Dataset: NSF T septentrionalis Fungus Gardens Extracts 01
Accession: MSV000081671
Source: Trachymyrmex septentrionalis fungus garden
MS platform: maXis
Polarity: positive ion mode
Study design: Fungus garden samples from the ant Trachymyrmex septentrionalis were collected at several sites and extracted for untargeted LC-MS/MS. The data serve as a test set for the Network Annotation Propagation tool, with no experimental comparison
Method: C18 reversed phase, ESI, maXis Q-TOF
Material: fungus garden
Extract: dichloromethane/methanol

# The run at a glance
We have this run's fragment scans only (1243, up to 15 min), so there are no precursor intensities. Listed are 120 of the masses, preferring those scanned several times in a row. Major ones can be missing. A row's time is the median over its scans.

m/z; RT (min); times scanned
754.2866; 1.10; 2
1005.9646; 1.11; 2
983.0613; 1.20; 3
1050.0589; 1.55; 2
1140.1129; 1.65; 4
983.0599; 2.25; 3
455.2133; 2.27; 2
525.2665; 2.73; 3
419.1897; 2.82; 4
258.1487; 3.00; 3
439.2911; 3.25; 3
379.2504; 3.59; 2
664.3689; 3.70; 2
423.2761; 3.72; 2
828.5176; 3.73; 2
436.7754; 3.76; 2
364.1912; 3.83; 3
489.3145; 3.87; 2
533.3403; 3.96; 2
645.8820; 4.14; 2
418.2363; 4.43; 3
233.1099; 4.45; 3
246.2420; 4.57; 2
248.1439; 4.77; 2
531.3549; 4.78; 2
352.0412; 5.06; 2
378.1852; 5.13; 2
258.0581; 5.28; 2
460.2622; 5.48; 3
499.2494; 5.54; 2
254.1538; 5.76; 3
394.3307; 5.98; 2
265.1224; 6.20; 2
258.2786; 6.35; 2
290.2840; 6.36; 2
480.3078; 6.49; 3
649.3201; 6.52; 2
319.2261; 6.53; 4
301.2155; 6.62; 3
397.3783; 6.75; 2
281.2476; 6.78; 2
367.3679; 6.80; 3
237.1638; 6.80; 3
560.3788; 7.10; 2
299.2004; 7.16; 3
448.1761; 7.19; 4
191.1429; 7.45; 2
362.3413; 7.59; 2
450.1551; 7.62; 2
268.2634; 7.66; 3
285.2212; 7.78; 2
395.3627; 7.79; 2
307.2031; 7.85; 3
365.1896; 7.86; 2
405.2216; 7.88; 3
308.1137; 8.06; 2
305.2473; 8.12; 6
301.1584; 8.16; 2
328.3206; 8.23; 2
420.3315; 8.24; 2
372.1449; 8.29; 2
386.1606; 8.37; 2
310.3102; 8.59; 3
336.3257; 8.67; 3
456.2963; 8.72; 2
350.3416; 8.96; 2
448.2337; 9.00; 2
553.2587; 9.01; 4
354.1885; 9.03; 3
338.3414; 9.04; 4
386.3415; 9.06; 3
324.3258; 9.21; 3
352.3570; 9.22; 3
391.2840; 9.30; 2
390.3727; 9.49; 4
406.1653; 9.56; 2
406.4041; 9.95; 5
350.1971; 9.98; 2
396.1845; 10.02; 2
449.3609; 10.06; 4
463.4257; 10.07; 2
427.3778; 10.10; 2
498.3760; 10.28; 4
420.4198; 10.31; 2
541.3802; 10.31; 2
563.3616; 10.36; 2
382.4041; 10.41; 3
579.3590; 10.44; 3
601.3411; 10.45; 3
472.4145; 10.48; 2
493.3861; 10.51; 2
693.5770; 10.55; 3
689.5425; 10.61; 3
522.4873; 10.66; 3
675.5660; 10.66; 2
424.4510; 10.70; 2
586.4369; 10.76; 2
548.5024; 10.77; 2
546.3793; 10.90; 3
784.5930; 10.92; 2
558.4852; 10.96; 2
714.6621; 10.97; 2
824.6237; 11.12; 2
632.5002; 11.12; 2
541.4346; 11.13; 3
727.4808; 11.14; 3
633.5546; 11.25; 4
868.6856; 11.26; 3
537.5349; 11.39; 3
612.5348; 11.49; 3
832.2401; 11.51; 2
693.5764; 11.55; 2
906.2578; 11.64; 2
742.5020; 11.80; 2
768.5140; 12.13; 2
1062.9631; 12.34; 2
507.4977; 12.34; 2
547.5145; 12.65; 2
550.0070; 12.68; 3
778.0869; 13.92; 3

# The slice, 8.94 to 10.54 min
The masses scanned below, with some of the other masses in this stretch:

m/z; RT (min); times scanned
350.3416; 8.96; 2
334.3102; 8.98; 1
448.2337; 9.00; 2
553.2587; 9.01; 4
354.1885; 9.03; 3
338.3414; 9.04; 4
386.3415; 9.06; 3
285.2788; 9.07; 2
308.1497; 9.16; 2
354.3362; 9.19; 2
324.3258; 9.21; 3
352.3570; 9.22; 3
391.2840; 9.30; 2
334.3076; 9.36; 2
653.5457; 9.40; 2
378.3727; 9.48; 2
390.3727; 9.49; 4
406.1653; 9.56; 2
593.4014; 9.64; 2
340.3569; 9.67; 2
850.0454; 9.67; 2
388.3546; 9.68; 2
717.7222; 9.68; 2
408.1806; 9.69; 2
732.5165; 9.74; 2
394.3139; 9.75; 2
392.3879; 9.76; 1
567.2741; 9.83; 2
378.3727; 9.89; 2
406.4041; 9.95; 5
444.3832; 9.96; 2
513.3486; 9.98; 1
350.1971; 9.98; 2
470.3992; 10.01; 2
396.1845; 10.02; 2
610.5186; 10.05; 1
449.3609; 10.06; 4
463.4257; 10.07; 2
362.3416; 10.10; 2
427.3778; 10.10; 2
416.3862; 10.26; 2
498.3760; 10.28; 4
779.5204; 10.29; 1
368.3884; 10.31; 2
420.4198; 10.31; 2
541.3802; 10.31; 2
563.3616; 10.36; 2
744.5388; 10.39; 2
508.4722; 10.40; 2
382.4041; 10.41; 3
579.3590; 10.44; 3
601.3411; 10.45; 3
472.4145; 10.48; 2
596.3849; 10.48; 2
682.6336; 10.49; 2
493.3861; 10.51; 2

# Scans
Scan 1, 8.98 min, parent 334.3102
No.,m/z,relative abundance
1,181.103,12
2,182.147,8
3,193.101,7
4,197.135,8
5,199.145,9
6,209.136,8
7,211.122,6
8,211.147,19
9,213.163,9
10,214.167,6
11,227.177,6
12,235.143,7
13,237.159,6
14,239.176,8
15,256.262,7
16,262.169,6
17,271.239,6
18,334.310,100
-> Tentative composition C22H40NO+.

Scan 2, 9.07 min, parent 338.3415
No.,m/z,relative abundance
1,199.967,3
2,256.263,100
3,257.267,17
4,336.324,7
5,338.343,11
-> C22H44NO+; most likely C22H43NO as [M+H]+. No structure assigned.
Peak formulas, by exact mass:
- m/z 256.263 C16H34NO+ (loss of C6H10)
- m/z 338.343 C22H44NO+ precursor
Chance of each structure for C22H43NO [M+H]+:
- N-cyclohexylhexadecanamide, CCCCCCCCCCCCCCCC(=O)NC1CCCCC1, p=0.34
- something else, p=0.66

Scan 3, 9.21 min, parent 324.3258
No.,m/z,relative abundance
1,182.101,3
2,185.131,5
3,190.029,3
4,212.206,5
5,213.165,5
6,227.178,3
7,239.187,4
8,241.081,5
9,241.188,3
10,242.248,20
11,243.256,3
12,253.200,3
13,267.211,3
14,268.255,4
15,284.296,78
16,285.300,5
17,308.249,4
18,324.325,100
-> The ion is C21H42NO+.
Peak formulas, by exact mass:
- m/z 242.248 C15H32NO+ (loss of C6H10)
- m/z 284.296 C18H38NO+ (loss of C3H4)
- m/z 324.325 C21H42NO+ precursor

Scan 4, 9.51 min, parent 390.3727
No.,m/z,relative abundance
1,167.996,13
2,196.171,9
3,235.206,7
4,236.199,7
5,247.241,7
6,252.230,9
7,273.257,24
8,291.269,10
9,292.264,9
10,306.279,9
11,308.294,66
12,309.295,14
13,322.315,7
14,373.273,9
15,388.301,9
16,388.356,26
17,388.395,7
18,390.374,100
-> The ion is C26H48NO+.
Peak formulas, by exact mass:
- m/z 235.206 C16H27O+
- m/z 247.241 C18H31+
- m/z 273.257 C20H33+
- m/z 291.269 C20H35O+ (loss of C6H13N)
- m/z 292.264 C19H34NO+ (loss of C7H14)
- m/z 306.279 C20H36NO+ (loss of C6H12)
- m/z 308.294 C20H38NO+ (loss of C6H10)
- m/z 390.374 C26H48NO+ precursor

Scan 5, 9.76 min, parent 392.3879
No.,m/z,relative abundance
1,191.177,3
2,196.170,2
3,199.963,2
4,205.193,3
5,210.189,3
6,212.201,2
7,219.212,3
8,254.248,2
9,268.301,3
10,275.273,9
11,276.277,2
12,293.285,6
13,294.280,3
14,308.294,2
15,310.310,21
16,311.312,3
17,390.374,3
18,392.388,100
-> C26H50NO+; most likely C26H49NO as [M+H]+. No structure assigned.
Peak formulas, by exact mass:
- m/z 196.170 C12H22NO+
- m/z 212.201 C13H26NO+
- m/z 254.248 C16H32NO+
- m/z 275.273 C20H35+
- m/z 293.285 C20H37O+ (loss of C6H13N)
- m/z 294.280 C19H36NO+ (loss of C7H14)
- m/z 308.294 C20H38NO+ (loss of C6H12)
- m/z 310.310 C20H40NO+ (loss of C6H10)
- m/z 392.388 C26H50NO+ precursor

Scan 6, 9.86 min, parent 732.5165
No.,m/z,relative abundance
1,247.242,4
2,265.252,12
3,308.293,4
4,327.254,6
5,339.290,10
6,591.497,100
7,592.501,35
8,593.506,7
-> The ion is C39H75NO9P+. Class: Glycerophospholipids.
Peak formulas, by exact mass:
- m/z 265.252 C18H33O+
- m/z 327.254 C19H35O4+
- m/z 339.290 C21H39O3+
- m/z 591.497 C37H67O5+

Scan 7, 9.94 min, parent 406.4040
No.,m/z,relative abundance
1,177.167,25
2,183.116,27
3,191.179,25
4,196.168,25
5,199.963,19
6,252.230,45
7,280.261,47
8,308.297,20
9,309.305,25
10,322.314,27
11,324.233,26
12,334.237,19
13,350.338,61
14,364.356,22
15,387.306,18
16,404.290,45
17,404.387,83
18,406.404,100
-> Tentative composition C27H52NO+. This scan alone may not settle the call.

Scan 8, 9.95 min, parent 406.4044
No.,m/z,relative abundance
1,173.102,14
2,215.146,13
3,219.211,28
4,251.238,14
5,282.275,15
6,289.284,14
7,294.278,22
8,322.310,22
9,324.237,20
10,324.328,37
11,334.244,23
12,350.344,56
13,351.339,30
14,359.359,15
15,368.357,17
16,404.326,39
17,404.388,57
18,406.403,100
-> Tentative composition C27H52NO+.

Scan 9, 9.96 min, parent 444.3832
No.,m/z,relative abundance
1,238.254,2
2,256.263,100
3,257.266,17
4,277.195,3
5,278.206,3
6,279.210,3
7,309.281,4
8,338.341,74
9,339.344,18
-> Candidate ion formulas, none certain: C29H50NO2+, score 0.81. If right, neutral C29H49NO2, [M+H]+. If C29H50NO2+: fragment formulas: 338.341 C22H44NO+, 256.263 C16H34NO+. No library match.

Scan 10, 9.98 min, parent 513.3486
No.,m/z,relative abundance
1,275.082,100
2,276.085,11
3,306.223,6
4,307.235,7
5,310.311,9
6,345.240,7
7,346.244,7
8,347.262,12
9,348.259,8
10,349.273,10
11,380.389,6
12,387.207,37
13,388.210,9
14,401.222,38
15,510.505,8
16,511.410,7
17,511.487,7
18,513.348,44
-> Tentative composition C32H50O3P+.
Peak formulas, by exact mass:
- m/z 275.082 C15H16O3P+
- m/z 387.207 C23H32O3P+
- m/z 401.222 C24H34O3P+
- m/z 513.348 C32H50O3P+ precursor
Chance of each structure for C32H49O3P [M+H]+:
- CCCCCCCCCOP1Oc2c(cc(C)cc2C(C)(C)C)Cc2cc(C)cc(C(C)(C)C)c2O1, p=0.14
- something else, p=0.86

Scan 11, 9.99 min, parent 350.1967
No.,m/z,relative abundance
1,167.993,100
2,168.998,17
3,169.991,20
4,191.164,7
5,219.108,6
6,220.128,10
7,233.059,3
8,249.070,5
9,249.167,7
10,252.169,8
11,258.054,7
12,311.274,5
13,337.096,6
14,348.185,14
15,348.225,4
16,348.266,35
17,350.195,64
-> Tentative composition C20H32NS2+. This scan alone may not settle the call.
Peak formulas, by exact mass:
- m/z 167.993 C7H6NS2+
- m/z 249.167 C16H25S+
- m/z 350.195 C20H32NS2+ precursor

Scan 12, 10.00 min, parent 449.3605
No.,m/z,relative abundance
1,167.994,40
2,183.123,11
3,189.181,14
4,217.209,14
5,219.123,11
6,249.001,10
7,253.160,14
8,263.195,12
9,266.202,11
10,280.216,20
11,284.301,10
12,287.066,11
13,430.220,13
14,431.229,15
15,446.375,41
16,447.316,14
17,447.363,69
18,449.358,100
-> Tentative composition C26H50NaO4+. Another ion of the same compound would help confirm this.

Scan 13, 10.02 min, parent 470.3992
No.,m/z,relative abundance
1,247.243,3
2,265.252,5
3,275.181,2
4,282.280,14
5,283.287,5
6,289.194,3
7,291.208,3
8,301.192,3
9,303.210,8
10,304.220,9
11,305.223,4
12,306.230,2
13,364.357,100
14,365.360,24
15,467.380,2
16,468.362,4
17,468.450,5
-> Candidate ion formulas, none certain: C31H52NO2+, score 0.56. If right, neutral C31H51NO2, [M+H]+. If C31H52NO2+: fragments: 364.357 C24H46NO+, 282.280 C18H36NO+, 265.252 C18H33O+. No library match.

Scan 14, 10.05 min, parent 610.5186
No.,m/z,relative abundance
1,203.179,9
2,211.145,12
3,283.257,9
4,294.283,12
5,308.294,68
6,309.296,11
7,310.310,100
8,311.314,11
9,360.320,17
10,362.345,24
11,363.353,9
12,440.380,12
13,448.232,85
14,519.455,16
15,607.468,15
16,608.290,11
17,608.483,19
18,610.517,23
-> Tentative composition C40H68NO3+.

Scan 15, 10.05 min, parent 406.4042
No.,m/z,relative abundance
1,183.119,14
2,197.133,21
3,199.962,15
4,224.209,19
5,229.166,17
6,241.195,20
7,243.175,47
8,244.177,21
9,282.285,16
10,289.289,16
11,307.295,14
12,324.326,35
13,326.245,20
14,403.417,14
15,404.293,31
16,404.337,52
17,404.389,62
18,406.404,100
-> Tentative composition C27H52NO+.

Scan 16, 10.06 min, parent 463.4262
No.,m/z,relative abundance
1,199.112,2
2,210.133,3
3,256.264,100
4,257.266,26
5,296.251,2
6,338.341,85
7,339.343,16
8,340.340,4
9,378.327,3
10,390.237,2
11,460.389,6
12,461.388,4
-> Candidate ion formulas, none certain: C29H55N2O2+, score 0.40. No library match.

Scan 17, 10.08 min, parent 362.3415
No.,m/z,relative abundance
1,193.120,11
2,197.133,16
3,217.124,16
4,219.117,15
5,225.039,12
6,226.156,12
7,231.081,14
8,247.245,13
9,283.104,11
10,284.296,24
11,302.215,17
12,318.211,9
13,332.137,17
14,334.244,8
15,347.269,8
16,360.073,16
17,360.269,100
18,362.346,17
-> Tentative composition C24H44NO+. Much of the strong signal is not assigned to this ion.

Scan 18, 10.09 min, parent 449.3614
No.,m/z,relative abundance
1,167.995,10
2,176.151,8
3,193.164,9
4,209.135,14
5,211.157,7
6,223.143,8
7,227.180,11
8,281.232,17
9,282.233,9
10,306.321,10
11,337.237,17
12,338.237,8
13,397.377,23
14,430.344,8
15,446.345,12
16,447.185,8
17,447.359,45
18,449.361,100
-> Tentative composition C26H50NaO4+. Another ion of the same compound would help confirm this.

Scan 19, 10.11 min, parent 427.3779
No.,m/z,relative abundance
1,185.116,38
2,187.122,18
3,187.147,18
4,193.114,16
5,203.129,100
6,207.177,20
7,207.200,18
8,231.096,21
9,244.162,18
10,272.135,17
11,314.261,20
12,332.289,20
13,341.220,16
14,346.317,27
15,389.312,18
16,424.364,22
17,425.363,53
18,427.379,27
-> The ion is C26H51O4+. This scan alone may not settle the call.

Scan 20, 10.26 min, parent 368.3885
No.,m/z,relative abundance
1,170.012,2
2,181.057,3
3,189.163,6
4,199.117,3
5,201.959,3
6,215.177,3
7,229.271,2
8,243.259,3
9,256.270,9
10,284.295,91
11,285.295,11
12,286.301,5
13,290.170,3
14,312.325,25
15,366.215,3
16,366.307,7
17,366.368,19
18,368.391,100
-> Neutral losses: C4H8 to 312.325. Candidate ion formulas, none certain: C24H50NO+, score 0.54. If right, neutral C24H49NO, [M+H]+. If C24H50NO+: fragment formulas: 312.325 C20H42NO+, 284.295 C18H38NO+. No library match.

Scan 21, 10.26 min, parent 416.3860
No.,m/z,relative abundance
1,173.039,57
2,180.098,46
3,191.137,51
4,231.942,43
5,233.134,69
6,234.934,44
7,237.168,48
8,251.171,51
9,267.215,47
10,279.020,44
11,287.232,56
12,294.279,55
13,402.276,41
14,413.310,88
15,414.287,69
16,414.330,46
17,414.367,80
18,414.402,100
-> The ion is C26H51NNaO+. Another ion of the same compound would help confirm this.

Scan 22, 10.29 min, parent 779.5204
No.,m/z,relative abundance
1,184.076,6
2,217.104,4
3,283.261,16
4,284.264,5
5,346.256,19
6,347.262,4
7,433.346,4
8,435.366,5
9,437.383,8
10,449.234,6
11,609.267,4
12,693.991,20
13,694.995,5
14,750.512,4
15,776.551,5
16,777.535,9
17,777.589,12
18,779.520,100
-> Tentative composition C42H77NaO9P+. Another ion of the same compound would help confirm this.

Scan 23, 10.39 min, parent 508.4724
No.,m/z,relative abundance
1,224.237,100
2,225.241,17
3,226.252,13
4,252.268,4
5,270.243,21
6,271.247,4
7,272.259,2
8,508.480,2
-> Tentative composition C32H62NO3+.
Peak formulas, by exact mass:
- m/z 224.237 C15H30N+
- m/z 226.252 C15H32N+
- m/z 270.243 C16H32NO2+

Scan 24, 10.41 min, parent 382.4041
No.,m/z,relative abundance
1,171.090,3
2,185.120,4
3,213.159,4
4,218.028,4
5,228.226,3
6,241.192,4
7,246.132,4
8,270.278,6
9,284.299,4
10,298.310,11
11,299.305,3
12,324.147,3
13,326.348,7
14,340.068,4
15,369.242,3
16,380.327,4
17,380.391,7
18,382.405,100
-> Tentative composition C25H52NO+.

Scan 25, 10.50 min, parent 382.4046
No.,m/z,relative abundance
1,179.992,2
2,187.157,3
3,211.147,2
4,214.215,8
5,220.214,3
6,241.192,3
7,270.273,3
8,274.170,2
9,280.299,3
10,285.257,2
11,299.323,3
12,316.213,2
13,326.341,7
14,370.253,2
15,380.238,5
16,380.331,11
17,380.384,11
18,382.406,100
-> The ion is C25H52NO+. This scan alone may not settle the call.

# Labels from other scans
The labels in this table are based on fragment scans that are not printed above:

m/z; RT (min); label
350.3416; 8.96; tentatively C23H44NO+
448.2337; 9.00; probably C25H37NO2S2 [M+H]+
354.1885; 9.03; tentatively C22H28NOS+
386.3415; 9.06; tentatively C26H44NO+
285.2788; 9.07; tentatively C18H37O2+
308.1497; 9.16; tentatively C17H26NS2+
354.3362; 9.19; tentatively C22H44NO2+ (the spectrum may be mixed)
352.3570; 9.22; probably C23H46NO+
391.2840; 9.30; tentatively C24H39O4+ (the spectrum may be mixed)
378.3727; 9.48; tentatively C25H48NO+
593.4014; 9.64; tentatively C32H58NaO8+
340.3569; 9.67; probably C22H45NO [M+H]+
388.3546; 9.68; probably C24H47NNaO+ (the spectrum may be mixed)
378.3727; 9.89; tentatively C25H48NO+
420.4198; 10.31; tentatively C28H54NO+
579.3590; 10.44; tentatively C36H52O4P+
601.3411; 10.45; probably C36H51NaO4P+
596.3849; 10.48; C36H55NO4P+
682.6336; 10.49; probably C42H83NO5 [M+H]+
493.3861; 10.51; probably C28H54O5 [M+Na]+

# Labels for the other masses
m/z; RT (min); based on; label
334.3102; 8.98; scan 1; tentatively C22H40NO+
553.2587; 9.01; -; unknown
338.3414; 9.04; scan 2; probably C22H43NO [M+H]+
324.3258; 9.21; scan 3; C21H42NO+
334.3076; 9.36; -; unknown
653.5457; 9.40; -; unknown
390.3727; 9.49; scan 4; C26H48NO+
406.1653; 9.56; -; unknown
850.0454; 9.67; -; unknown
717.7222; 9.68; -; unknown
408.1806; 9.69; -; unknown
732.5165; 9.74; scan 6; C39H75NO9P+
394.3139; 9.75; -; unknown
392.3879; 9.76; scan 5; probably C26H49NO [M+H]+
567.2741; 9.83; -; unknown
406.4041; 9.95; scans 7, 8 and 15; tentatively C27H52NO+
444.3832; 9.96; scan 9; unknown
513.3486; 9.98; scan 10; tentatively C32H50O3P+
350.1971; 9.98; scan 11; tentatively C20H32NS2+
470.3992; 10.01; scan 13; unknown
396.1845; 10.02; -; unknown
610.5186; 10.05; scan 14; tentatively C40H68NO3+
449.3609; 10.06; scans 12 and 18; tentatively C26H50NaO4+
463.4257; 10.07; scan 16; unknown
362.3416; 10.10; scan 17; tentatively C24H44NO+ (the spectrum may be mixed)
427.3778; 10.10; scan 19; probably C26H51O4+
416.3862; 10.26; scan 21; probably C26H51NNaO+
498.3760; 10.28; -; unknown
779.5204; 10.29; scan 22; tentatively C42H77NaO9P+
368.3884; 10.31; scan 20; unknown
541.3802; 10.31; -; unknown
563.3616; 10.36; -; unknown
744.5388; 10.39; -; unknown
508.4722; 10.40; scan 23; tentatively C32H62NO3+
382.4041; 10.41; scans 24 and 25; tentatively C25H52NO+
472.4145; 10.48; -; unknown